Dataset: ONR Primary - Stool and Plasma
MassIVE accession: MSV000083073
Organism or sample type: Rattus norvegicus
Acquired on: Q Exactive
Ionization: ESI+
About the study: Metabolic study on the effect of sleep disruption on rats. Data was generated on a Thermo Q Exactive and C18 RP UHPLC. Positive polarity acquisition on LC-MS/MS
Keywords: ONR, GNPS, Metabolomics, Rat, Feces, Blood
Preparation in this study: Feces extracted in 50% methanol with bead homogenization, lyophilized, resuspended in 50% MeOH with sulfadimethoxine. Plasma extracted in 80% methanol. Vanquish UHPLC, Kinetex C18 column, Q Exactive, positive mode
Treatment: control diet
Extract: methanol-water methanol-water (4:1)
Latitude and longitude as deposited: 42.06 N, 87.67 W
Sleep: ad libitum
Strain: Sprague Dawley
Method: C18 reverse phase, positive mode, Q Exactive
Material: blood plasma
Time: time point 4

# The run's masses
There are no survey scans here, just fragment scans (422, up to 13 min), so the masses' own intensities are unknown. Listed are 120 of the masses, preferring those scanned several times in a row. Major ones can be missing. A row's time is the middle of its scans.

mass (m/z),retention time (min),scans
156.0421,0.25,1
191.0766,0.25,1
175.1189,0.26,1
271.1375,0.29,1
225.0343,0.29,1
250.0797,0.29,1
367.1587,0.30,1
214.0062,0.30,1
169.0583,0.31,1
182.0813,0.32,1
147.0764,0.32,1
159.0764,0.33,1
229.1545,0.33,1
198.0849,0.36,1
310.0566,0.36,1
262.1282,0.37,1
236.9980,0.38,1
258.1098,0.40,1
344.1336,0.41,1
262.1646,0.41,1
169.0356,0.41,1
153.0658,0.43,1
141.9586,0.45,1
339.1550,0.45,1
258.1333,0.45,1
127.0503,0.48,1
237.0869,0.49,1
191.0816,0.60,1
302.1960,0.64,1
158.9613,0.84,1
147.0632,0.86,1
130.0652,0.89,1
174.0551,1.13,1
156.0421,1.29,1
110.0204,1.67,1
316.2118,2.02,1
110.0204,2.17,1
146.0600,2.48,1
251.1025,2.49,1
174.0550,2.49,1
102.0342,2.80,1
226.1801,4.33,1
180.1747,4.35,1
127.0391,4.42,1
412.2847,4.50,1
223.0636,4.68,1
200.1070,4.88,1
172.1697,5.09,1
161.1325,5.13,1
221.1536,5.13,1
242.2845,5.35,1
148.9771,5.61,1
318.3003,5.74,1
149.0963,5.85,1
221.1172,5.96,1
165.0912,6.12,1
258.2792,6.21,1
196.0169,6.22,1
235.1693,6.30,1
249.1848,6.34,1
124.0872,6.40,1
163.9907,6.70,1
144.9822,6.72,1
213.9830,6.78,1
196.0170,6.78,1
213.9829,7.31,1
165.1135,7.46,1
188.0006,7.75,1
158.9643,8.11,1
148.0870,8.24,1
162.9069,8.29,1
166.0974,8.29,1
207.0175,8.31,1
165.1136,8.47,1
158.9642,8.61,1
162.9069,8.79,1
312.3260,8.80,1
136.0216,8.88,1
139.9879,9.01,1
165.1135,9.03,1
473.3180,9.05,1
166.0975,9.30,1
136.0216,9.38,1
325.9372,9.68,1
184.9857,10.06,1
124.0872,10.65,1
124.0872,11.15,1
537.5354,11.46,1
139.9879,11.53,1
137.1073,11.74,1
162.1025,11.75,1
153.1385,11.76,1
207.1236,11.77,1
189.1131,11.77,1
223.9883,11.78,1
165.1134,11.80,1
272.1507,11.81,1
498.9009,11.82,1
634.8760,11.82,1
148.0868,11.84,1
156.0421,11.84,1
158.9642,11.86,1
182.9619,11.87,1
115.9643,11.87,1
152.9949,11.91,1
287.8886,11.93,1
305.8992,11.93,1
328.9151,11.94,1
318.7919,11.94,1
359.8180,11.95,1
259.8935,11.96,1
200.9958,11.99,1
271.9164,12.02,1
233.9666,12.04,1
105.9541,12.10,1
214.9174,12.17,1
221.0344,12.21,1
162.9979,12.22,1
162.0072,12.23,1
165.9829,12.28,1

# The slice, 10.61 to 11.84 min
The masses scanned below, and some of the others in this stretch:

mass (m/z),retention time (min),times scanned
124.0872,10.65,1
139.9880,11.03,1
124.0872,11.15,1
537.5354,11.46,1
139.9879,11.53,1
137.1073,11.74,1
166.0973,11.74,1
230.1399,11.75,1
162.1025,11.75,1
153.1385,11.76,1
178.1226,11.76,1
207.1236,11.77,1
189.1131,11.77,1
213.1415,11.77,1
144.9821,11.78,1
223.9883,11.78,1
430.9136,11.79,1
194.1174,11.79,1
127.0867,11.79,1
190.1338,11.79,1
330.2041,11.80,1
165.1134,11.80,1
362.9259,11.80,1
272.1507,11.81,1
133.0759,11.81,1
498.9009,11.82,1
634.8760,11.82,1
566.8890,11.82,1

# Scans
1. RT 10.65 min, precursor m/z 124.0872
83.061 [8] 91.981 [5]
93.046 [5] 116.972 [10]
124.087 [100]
Best ion formula, uncertain: C6H10N3+. A better scan would help confirm this.

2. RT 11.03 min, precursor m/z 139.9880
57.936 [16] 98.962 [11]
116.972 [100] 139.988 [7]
Reads as inorganic or metal-containing ion.

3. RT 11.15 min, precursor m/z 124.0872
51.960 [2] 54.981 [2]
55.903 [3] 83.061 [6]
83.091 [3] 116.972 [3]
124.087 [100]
Composition C6H10N3+; not identified further. A better scan would help confirm this.

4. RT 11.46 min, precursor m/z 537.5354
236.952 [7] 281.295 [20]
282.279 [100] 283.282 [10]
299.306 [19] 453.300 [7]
Tentatively N-[2-(hexadecanoylamino)ethyl]hexadecanamide, CCCCCCCCCCCCCCCC(=O)NCCNC(=O)CCCCCCCCCCCCCCC or a related isomer (C34H68N2O2, [M+H]+).

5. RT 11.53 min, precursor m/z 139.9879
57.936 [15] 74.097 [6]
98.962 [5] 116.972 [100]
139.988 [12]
Reads as inorganic or metal-containing ion. A better scan would help confirm this.

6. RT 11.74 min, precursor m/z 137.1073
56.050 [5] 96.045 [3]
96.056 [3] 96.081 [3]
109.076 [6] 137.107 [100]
Composition C8H13N2+; not identified further.

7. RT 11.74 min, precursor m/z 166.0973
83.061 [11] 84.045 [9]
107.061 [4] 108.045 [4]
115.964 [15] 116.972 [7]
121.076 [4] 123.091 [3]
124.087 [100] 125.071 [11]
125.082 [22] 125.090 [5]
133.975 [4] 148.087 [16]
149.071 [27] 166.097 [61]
C8H12N3O+; most likely C8H11N3O as [M+H]+. No structure assigned.
Structure candidates for C8H11N3O [M+H]+, most likely first:
  N-(2,5-dimethylpyrimidin-4-yl)acetamide, CC(=O)Nc1nc(C)ncc1C (in silico), p=0.09
  CC(=O)Nc1cnc(C)nc1C (in silico), p=0.04
  CC(=O)Nc1nc(C)cnc1C (in silico), p=0.04
  other, p=0.83

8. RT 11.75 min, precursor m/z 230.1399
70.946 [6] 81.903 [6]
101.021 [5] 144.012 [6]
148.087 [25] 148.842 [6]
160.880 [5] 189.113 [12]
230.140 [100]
Composition C12H16N5+; not identified further. A better scan would help confirm this.

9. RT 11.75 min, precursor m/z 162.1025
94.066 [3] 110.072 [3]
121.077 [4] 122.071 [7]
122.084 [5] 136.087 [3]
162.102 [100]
Composition C9H12N3+; not identified further.

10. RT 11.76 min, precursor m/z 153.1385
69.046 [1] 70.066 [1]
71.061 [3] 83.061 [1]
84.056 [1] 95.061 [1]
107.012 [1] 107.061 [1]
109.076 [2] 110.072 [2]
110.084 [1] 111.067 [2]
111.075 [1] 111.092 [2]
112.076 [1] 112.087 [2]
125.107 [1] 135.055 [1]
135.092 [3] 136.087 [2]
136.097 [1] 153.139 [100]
Best ion formula, uncertain: C9H17N2+.

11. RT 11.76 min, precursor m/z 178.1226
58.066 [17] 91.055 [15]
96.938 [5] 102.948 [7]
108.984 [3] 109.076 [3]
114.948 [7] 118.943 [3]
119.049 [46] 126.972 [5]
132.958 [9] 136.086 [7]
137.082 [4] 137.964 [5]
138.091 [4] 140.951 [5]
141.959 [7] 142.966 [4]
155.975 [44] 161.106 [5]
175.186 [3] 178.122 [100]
C11H16NO+; most likely C11H16NO as [M]+. No structure assigned.

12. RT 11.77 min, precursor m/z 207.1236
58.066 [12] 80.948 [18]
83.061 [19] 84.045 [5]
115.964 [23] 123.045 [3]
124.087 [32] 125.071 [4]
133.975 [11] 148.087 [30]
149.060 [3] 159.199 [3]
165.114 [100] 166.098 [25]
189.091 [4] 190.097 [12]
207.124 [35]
C10H15N4O+; most likely C10H14N4O as [M+H]+. No structure assigned.

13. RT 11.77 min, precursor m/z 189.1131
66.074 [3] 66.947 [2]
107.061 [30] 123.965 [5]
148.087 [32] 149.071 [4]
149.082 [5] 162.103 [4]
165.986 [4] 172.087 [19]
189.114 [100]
Composition C10H13N4+; not identified further.

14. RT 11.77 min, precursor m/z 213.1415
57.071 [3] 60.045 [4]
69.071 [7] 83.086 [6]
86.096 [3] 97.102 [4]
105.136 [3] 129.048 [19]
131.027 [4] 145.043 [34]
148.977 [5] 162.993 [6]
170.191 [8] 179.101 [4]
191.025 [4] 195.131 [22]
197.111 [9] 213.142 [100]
Neutral losses: H2O to 195.131. By mass alone: 97.102 C7H13+, 86.096 C5H12N+, 83.086 C6H11+.

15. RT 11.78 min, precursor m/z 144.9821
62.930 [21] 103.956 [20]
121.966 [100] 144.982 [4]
Reads as inorganic or metal-containing ion.

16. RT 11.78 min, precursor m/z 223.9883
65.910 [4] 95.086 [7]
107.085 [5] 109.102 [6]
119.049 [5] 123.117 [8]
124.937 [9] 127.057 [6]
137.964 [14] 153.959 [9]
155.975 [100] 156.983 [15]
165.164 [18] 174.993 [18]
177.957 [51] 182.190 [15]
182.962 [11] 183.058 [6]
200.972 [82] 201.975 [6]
Reads as inorganic or metal-containing ion.

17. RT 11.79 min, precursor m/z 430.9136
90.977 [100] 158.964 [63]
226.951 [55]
Reads as salt cluster ion.

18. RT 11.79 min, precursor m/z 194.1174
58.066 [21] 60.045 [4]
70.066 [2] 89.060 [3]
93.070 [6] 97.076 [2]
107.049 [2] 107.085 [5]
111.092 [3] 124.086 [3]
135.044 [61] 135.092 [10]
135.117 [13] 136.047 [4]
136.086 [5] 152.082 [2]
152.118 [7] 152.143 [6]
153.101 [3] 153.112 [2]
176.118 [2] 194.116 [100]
Neutral losses: C3H9N to 135.044. By mass alone: 152.118 C8H14N3+, 135.117 C10H15+, 135.092 C8H11N2+, 107.085 C8H11+, 93.070 C7H9+.

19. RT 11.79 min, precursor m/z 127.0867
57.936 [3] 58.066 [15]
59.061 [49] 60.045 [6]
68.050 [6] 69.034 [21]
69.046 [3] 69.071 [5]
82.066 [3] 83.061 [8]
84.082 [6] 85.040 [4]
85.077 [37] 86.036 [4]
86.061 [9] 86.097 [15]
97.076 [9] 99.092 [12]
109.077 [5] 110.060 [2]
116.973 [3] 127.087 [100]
C6H11N2O+; most likely C6H10N2O as [M+H]+. No structure assigned.
Structure candidates for C6H10N2O [M+H]+, most likely first:
  2,4-dimethyl-4,5-dihydro-1H-pyrimidin-6-one, CC1=NC(C)CC(=O)N1, p=0.45
  2-methyl-1,4,5,6-tetrahydro-1,3-diazepin-7-one, CC1=NCCCC(=O)N1, p=0.06
  other, p=0.49

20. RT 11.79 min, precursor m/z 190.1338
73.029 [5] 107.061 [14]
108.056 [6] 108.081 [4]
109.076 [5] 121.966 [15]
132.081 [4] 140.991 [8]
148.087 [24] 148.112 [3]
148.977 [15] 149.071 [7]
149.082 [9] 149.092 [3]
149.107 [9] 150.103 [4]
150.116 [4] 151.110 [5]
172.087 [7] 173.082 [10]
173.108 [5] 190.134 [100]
Best ion formula, uncertain: C11H16N3+.

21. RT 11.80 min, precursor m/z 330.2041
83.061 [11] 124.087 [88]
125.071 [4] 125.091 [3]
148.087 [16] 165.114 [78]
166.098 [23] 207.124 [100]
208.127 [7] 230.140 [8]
By mass alone: 166.098 C8H12N3O+, 165.114 C8H13N4+, 124.087 C6H10N3+, 83.061 C4H7N2+.

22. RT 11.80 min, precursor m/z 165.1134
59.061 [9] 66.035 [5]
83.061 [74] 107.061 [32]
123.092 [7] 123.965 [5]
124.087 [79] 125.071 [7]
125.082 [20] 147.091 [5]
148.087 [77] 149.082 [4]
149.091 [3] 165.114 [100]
Composition C8H13N4+; not identified further.

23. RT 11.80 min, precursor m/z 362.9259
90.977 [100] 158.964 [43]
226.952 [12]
Reads as salt cluster ion.

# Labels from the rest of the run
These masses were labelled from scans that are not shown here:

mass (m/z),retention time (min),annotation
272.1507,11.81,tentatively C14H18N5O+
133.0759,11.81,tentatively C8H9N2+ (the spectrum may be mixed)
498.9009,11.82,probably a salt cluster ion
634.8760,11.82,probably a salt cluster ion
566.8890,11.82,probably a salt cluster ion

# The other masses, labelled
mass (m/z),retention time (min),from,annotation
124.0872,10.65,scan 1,tentatively C6H10N3+
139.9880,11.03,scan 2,probably an inorganic or metal-containing ion
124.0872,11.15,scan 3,probably C6H10N3+
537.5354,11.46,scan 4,"tentatively N-[2-(hexadecanoylamino)ethyl]hexadecanamide or an isomer, C34H68N2O2 [M+H]+, usually a lab contaminant"
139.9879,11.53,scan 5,probably an inorganic or metal-containing ion
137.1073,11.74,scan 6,C8H13N2+
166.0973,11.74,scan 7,probably C8H11N3O [M+H]+
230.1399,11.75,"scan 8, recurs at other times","probably C12H16N5+ (perhaps background, or a peak's tail)"
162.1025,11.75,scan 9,C9H12N3+
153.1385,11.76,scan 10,tentatively C9H17N2+
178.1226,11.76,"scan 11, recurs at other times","probably C11H16NO [M]+ (perhaps background, or a peak's tail)"
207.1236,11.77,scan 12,probably C10H14N4O [M+H]+
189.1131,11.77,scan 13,C10H13N4+
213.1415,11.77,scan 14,unassigned
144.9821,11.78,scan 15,probably an inorganic or metal-containing ion
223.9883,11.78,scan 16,probably an inorganic or metal-containing ion
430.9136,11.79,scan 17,probably a salt cluster ion
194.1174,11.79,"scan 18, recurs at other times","unassigned (perhaps background, or a peak's tail)"
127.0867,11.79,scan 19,probably C6H10N2O [M+H]+
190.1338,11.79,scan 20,tentatively C11H16N3+
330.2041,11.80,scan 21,unassigned
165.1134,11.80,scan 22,C8H13N4+
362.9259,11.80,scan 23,probably a salt cluster ion